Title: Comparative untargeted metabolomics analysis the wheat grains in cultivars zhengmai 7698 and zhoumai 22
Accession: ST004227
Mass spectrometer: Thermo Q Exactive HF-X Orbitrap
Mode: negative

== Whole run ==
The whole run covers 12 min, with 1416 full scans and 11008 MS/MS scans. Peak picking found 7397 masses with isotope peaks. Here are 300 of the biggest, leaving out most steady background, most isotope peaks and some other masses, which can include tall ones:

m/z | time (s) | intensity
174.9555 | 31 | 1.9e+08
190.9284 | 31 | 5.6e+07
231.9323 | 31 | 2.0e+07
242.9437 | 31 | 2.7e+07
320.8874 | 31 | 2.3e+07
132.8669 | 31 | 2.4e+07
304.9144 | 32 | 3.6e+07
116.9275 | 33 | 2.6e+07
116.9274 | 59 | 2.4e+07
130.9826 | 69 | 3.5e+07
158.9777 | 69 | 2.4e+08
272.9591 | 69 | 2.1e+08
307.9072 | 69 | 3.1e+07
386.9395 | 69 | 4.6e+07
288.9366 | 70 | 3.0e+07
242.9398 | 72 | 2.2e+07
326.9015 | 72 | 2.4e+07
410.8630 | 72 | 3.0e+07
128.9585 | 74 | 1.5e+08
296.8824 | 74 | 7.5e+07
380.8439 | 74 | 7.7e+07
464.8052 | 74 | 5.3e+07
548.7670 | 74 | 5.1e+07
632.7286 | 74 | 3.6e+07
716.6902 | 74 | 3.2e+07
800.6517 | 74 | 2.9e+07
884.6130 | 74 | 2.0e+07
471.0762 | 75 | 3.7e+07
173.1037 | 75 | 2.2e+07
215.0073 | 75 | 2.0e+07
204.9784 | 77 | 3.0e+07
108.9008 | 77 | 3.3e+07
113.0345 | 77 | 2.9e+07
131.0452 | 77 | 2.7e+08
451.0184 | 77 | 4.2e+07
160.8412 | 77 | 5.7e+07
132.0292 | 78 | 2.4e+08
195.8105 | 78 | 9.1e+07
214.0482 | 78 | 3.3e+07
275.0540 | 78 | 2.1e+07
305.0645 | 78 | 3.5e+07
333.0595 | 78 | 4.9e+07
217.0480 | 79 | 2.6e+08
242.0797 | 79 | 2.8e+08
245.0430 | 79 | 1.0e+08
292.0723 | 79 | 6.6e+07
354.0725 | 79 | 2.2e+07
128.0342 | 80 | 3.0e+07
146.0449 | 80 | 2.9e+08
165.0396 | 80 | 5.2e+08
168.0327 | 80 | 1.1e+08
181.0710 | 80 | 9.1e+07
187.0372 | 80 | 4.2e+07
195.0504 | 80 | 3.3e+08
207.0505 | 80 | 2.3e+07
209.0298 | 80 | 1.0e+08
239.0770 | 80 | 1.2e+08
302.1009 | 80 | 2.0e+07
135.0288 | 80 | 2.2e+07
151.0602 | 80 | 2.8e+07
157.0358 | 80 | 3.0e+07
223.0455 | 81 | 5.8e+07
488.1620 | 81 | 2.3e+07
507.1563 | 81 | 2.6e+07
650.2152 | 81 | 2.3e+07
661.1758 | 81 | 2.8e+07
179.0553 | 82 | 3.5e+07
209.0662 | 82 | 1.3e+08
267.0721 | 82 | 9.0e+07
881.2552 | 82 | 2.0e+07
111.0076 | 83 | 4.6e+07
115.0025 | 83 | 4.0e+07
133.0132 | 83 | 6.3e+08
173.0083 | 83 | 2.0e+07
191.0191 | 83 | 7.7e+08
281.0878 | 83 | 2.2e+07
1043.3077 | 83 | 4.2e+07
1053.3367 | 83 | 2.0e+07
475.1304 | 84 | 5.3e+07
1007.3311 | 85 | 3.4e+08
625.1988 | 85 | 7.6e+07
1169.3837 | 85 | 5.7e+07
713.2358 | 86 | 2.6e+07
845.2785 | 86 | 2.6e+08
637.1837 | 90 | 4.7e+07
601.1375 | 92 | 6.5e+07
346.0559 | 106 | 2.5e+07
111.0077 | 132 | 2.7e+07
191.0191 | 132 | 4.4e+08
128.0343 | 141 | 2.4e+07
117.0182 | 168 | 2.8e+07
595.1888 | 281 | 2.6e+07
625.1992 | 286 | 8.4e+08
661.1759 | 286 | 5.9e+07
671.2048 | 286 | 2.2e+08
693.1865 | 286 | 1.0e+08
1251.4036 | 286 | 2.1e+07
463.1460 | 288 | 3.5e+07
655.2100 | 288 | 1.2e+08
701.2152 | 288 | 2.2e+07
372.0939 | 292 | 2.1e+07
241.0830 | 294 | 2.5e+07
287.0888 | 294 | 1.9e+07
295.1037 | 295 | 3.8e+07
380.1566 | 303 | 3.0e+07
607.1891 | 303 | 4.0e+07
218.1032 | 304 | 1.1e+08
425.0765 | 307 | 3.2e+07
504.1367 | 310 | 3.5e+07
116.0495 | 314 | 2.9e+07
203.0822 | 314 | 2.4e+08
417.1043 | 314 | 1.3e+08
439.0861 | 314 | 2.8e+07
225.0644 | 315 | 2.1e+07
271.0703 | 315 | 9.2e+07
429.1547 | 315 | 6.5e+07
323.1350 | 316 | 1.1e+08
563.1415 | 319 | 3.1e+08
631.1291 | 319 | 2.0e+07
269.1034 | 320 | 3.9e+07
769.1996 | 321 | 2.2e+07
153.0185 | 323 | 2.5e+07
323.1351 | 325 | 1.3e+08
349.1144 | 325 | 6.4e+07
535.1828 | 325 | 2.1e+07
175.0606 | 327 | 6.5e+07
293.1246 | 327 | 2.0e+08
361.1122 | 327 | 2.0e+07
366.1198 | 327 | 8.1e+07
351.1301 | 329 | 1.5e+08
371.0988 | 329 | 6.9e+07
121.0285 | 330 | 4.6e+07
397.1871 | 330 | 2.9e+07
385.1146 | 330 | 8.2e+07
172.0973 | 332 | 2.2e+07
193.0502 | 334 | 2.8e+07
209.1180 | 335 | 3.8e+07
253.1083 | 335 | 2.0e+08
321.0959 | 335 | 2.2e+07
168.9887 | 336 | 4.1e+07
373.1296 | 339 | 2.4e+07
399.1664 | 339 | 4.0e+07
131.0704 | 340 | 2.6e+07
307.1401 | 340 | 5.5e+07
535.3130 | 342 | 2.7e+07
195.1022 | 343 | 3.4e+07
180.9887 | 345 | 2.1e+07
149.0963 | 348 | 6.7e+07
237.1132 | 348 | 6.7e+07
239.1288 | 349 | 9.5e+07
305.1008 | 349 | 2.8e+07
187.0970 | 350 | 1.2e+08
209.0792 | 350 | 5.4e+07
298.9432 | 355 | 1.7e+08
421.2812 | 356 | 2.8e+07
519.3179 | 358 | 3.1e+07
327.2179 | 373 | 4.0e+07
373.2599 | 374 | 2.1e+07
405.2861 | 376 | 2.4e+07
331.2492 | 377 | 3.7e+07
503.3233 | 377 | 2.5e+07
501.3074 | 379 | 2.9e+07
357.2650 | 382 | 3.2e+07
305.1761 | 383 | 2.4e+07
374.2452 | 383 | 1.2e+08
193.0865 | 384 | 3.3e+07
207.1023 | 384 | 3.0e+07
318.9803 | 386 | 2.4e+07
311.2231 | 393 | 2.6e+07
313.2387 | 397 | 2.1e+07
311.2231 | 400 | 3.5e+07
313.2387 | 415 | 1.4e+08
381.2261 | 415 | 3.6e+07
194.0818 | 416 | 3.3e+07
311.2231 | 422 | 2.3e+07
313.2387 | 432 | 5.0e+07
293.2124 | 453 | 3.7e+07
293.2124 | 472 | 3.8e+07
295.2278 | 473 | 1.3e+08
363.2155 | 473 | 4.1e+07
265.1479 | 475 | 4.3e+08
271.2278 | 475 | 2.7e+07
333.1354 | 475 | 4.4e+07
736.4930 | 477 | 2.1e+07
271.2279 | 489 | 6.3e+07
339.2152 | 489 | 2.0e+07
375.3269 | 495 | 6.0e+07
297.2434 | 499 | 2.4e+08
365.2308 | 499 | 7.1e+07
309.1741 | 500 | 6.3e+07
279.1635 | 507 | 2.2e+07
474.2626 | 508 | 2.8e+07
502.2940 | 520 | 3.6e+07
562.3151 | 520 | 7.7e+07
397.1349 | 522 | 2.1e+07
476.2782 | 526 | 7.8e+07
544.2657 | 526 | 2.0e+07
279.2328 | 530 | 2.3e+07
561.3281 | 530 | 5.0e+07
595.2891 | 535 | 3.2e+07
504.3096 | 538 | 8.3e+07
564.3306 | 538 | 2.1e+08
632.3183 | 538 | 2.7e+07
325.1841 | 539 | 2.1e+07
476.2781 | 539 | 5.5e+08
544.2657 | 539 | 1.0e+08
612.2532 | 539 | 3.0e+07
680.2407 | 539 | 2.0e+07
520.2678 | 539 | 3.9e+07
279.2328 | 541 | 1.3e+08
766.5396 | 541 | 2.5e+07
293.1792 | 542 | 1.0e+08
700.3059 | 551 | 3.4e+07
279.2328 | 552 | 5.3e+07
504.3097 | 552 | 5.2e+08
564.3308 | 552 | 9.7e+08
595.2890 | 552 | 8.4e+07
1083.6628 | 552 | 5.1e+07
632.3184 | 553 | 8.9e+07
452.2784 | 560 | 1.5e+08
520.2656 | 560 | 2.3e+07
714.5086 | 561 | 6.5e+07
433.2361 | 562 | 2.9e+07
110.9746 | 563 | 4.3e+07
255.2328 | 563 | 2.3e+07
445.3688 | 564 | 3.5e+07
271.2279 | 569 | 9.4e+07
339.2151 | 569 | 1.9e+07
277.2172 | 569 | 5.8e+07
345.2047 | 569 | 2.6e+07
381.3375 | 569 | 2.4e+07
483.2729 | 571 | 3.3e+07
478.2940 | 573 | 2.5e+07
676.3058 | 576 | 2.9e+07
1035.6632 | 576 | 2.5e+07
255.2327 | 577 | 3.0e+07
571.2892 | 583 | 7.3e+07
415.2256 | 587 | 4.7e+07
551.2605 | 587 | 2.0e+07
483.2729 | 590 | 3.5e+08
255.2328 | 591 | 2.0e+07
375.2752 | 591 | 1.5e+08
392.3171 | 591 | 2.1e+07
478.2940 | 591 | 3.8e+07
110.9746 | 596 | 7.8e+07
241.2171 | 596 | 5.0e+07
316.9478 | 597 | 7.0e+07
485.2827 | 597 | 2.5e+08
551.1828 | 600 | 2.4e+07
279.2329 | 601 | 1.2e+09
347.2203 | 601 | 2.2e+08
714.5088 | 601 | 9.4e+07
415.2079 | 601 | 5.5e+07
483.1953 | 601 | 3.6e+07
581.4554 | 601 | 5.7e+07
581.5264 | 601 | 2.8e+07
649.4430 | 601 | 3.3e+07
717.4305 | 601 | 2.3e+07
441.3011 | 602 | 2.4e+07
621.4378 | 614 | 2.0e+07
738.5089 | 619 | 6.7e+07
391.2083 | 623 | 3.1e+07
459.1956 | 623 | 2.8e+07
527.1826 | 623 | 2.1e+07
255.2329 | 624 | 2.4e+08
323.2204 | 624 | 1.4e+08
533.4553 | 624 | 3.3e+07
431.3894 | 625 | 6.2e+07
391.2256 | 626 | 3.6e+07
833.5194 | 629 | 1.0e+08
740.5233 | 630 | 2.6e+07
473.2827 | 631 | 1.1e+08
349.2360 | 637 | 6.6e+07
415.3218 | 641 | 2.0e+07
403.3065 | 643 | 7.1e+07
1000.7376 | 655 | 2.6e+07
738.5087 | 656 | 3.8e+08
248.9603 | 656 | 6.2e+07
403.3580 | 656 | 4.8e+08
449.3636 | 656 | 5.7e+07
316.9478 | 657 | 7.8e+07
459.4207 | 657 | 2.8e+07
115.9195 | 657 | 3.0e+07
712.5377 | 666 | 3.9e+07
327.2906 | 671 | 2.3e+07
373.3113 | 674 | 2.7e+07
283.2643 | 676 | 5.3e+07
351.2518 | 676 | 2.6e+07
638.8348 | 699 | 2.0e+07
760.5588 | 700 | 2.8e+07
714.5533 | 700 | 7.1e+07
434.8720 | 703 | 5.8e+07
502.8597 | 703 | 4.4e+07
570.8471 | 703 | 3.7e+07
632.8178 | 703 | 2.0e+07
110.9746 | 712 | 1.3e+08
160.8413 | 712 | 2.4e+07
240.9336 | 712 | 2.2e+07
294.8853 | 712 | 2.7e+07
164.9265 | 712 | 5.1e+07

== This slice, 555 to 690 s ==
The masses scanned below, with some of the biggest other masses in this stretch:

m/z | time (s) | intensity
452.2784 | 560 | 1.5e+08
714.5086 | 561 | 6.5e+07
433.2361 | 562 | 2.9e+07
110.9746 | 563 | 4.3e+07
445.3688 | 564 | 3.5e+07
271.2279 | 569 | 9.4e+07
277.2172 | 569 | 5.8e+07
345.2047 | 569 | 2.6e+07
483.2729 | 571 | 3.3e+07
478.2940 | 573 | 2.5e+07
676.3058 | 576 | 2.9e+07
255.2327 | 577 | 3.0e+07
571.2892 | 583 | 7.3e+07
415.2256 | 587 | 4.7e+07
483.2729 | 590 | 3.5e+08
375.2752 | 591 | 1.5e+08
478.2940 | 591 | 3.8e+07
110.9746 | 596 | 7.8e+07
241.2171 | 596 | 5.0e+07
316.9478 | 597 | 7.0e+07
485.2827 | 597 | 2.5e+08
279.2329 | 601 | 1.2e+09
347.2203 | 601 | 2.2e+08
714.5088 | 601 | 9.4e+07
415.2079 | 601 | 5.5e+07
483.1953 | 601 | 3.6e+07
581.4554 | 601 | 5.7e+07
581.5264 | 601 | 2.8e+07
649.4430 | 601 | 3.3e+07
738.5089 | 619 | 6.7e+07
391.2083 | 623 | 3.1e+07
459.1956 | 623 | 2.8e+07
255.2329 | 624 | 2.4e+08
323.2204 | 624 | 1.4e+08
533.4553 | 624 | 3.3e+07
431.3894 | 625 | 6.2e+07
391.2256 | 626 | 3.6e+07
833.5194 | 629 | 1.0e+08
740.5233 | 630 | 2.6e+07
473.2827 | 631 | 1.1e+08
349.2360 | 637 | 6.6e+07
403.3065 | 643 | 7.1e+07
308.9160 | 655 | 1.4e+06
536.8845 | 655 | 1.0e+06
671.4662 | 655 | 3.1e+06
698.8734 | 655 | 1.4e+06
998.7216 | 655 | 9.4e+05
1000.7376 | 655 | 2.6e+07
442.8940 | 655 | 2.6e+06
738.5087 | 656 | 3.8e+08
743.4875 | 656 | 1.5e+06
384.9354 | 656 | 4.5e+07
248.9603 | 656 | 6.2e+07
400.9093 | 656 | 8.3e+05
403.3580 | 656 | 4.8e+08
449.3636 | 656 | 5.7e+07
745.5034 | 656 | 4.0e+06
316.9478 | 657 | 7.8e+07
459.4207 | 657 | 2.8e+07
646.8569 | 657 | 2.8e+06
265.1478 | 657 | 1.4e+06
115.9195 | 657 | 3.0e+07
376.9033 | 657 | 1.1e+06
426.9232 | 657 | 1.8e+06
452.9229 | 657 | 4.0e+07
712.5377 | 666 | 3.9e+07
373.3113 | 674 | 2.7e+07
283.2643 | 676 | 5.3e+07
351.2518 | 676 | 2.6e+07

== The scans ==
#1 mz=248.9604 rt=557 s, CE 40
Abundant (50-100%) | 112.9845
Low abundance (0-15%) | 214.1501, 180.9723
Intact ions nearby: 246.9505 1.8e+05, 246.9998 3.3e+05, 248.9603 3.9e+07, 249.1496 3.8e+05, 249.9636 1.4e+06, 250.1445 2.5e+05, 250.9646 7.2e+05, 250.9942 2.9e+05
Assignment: Ion formula probably C10H2O6P-. May be an in-source fragment. Much of the strong signal is not assigned to this ion.

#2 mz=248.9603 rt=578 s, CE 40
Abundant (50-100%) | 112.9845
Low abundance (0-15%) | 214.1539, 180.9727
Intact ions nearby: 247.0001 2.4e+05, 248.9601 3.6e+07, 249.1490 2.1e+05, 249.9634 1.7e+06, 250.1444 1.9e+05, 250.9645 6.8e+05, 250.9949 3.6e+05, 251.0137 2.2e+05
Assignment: Composition C10H2O6P-; not identified further. May be an in-source fragment. Much of the strong signal is not assigned to this ion.

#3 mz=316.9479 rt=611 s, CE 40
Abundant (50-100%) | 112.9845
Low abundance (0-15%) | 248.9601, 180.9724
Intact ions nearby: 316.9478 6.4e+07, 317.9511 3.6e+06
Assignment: Reads as salt cluster ion (C5HO6F6Na2-).

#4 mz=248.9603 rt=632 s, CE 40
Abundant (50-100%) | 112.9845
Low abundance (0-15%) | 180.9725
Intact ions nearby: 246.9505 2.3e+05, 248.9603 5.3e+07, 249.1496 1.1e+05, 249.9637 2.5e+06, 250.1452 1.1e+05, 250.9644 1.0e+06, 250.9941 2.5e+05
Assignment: Reads as salt cluster ion (C4O4F6Na-).

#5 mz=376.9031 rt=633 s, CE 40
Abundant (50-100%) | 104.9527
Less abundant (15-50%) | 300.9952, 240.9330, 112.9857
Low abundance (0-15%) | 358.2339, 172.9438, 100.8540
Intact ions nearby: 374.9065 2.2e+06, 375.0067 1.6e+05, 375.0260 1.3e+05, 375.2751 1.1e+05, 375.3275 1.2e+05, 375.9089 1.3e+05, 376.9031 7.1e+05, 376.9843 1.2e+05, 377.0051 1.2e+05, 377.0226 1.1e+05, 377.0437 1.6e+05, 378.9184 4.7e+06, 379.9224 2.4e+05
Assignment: Reads as inorganic or metal-containing ion.

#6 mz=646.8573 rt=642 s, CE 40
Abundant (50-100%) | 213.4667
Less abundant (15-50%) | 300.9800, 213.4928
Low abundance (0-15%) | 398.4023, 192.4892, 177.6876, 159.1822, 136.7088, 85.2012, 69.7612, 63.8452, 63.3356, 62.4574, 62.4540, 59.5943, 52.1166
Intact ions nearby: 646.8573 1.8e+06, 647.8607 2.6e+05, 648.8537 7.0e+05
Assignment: Reads as inorganic or metal-containing ion. This scan alone may not settle the call.

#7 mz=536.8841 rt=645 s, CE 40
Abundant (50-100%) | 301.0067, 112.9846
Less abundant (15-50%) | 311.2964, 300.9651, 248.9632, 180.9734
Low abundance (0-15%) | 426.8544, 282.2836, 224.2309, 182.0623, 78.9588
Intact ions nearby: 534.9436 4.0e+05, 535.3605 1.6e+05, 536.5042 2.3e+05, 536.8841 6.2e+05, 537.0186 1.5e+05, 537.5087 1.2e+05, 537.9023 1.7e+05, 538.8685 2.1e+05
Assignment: Reads as inorganic or metal-containing ion. This scan alone may not settle the call.

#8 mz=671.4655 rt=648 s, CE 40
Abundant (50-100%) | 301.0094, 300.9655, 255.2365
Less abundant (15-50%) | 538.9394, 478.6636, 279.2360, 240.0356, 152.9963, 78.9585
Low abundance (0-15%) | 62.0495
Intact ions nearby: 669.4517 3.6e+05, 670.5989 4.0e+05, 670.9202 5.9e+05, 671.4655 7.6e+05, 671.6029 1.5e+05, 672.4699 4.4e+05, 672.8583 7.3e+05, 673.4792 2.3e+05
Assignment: Composition C37H68O8P-; not identified further.

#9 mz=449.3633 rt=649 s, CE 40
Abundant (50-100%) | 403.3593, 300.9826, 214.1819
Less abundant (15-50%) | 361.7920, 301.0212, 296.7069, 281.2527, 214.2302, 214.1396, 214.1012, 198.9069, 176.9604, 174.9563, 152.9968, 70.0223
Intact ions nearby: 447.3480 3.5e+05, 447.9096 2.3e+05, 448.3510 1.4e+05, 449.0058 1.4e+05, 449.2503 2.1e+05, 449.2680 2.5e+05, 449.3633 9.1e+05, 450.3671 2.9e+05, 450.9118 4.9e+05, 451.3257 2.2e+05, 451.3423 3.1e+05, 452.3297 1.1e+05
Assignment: Ion formula probably C28H49O4-. Much of the strong signal is not assigned to this ion.

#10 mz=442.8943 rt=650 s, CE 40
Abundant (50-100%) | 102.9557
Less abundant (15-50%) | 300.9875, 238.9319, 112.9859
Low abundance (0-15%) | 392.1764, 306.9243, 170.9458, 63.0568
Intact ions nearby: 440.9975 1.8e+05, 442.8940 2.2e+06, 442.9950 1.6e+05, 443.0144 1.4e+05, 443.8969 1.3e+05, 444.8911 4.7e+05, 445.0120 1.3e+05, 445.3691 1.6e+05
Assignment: Reads as inorganic or metal-containing ion.

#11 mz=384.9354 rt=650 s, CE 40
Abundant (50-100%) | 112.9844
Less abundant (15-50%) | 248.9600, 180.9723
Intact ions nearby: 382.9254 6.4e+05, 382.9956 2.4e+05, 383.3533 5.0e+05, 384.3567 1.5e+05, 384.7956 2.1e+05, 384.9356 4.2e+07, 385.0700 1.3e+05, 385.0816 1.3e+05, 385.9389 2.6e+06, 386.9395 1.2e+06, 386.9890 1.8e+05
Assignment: Reads as salt cluster ion (C6O6F9Na2-).

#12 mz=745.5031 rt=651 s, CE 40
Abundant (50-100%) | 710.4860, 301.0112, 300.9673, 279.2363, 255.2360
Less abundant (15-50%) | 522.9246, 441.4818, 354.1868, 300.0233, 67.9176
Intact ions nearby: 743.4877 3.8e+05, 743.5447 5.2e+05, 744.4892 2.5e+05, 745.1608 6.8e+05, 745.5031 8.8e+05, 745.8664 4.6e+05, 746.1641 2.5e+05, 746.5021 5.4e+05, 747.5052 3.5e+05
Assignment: Ion formula probably C40H74O10P-. Much of the strong signal is not assigned to this ion. The spectrum may be mixed.

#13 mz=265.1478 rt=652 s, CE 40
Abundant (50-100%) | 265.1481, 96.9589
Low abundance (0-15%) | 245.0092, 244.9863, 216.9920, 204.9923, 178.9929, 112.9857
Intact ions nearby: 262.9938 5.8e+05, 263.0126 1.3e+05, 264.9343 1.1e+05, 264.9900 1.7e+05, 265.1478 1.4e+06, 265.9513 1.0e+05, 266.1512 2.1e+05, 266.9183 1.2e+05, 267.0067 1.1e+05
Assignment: Candidate ion formulas, none certain: C12H25O4S- 0.29.

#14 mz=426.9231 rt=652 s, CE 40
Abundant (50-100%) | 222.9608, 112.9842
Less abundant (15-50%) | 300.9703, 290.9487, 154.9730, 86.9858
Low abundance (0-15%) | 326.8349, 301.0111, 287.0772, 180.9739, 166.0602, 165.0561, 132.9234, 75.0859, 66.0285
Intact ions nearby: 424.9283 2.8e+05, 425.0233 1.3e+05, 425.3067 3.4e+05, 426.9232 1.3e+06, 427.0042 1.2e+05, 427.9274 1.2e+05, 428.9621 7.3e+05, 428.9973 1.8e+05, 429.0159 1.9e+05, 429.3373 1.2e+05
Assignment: Reads as inorganic or metal-containing ion.

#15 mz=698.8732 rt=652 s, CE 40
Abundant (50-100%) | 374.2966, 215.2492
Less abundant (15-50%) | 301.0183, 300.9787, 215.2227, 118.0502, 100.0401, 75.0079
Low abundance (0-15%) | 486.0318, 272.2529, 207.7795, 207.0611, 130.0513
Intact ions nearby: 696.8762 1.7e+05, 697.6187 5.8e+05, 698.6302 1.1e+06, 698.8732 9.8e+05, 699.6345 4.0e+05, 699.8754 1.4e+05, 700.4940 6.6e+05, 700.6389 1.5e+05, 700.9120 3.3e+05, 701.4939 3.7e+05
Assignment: Unassigned. The spectrum may be mixed.

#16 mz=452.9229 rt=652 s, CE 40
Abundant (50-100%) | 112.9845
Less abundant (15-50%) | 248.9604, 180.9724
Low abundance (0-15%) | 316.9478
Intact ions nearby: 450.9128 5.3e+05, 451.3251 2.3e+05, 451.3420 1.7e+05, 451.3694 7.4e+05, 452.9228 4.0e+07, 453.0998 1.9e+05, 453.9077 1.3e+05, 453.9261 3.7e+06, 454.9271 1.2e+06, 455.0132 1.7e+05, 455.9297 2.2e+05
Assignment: Reads as inorganic or metal-containing ion.

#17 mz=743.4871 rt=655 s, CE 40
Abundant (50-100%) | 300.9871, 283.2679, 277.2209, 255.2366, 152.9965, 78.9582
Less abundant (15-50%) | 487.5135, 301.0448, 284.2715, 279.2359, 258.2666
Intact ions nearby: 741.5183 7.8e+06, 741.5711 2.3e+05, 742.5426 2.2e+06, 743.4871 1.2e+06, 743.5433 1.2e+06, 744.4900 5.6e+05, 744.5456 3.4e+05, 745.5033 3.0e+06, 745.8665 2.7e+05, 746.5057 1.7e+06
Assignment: Composition C40H72O10P-; not identified further. Much of the strong signal is not assigned to this ion.

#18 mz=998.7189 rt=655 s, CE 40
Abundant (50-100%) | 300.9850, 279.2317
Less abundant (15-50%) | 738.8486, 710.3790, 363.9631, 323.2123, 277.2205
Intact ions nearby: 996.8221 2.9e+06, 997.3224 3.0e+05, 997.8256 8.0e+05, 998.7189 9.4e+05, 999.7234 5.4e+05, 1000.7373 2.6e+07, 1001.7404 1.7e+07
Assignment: Ion formula probably C59H101NO9P-. This scan alone may not settle the call.

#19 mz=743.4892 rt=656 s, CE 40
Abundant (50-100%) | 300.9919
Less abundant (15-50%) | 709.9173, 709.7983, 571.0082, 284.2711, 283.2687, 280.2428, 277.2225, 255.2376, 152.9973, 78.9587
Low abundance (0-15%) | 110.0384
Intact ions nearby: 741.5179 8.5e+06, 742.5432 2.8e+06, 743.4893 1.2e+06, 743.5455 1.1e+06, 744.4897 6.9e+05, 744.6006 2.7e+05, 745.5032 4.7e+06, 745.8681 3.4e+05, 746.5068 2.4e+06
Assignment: Ion formula probably C40H72O10P-. This scan alone may not settle the call.

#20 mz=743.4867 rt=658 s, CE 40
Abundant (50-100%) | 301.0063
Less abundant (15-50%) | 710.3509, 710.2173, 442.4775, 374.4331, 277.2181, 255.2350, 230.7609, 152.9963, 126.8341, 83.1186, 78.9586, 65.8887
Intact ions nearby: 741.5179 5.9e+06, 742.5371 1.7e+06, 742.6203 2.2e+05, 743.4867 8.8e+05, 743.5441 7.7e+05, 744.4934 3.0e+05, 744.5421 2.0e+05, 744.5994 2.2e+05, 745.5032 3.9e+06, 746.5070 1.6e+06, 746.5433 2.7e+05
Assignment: Composition C40H72O10P-; not identified further. This scan alone may not settle the call.

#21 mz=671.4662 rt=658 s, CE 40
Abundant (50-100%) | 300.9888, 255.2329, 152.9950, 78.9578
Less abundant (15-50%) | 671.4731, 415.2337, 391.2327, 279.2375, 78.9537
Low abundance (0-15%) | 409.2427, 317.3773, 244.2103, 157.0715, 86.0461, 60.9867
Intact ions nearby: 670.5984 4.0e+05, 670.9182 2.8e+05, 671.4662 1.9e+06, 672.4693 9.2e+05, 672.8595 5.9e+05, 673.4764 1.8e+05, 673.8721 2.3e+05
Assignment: Ion formula probably C37H68O8P-.

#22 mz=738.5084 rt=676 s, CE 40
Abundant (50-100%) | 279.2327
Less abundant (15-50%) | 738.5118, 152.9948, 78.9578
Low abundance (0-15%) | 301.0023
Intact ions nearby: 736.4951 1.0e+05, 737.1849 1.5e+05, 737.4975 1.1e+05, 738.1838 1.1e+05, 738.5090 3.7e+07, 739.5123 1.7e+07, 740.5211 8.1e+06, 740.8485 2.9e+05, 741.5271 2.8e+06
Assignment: Composition C41H73NO8P-; not identified further.

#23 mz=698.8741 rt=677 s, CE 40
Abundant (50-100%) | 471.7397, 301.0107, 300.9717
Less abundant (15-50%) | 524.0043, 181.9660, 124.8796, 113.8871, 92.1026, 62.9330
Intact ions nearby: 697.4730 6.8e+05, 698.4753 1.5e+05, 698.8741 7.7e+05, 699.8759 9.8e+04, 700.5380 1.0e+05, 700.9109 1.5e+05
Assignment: Reads as inorganic or metal-containing ion.

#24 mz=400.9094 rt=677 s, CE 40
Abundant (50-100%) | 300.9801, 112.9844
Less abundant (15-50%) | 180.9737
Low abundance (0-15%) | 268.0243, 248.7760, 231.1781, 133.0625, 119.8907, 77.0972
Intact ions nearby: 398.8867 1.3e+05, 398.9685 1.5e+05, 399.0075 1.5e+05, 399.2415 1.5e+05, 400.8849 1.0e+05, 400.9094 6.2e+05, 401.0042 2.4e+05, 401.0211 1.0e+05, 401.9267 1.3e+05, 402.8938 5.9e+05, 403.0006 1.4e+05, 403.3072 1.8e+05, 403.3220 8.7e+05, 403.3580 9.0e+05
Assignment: Reads as inorganic or metal-containing ion.

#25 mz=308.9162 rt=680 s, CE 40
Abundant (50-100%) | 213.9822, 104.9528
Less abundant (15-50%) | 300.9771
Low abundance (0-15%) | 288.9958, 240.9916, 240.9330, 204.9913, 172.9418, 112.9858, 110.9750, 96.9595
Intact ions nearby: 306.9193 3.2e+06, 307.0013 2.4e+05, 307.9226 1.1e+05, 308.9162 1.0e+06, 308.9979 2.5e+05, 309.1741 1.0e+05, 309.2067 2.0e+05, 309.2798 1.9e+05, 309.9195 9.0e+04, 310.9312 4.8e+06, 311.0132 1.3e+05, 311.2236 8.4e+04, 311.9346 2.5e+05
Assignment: Reads as inorganic or metal-containing ion.

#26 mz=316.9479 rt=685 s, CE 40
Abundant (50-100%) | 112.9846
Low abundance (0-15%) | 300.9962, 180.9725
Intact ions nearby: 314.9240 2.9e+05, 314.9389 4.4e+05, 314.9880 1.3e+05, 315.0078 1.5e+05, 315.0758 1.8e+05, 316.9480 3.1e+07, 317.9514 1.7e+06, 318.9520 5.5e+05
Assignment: Reads as salt cluster ion (C5HO6F6Na2-).

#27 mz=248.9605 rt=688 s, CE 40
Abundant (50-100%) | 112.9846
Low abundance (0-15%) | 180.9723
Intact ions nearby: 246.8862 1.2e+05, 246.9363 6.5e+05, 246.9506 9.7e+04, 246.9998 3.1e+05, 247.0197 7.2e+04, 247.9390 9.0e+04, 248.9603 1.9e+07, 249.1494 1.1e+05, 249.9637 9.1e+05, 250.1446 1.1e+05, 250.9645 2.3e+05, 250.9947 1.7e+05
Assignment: Reads as salt cluster ion (C4O4F6Na-).

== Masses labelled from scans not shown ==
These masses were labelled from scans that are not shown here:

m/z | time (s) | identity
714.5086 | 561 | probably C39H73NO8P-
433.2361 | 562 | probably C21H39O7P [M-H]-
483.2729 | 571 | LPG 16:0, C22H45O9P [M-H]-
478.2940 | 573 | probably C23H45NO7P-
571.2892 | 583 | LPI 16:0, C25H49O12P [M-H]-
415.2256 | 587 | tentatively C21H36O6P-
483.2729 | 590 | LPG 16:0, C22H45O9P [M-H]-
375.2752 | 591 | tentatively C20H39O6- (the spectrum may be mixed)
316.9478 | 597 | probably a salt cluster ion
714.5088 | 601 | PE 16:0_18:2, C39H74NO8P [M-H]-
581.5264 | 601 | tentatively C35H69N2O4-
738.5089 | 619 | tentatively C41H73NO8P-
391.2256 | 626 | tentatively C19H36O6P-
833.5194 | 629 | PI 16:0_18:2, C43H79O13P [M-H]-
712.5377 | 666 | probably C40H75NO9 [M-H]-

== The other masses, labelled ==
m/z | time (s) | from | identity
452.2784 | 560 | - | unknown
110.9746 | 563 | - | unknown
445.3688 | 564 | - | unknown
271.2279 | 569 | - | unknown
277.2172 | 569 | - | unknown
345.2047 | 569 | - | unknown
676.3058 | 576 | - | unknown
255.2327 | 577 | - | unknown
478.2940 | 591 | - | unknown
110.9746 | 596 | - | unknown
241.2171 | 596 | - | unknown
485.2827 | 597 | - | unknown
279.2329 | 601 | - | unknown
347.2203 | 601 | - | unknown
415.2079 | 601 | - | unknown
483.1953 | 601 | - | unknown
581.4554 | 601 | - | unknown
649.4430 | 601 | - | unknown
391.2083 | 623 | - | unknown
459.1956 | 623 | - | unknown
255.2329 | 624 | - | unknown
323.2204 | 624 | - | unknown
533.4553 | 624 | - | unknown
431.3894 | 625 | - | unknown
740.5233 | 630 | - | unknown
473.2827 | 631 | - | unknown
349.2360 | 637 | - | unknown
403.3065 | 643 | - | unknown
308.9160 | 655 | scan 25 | probably an inorganic or metal-containing ion
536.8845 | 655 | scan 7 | probably an inorganic or metal-containing ion
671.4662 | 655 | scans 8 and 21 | probably C37H68O8P-
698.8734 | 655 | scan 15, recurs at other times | unknown (perhaps background, or a peak's tail)
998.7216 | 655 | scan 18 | tentatively C59H101NO9P-
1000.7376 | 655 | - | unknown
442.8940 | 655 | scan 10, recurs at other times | probably an inorganic or metal-containing ion (perhaps background, or a peak's tail)
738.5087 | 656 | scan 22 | probably C41H73NO8P-
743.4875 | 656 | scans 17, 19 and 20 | probably C40H72O10P- (the spectrum may be mixed)
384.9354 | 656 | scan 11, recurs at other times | probably a salt cluster ion (perhaps background, or a peak's tail)
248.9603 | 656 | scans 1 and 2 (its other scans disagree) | tentatively C10H2O6P- (the spectrum may be mixed)
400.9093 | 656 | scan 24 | probably an inorganic or metal-containing ion
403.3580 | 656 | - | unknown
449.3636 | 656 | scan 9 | tentatively C28H49O4- (the spectrum may be mixed)
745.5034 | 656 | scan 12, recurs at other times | tentatively C40H74O10P- (the spectrum may be mixed) (perhaps background, or a peak's tail)
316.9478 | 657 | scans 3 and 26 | probably a salt cluster ion
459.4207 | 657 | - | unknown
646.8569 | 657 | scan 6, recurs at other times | probably an inorganic or metal-containing ion (perhaps background, or a peak's tail)
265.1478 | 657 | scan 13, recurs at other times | unknown (perhaps background, or a peak's tail)
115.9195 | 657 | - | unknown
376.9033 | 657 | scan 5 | probably an inorganic or metal-containing ion
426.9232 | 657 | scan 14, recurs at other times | probably an inorganic or metal-containing ion (perhaps background, or a peak's tail)
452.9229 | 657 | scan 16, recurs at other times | probably an inorganic or metal-containing ion (perhaps background, or a peak's tail)
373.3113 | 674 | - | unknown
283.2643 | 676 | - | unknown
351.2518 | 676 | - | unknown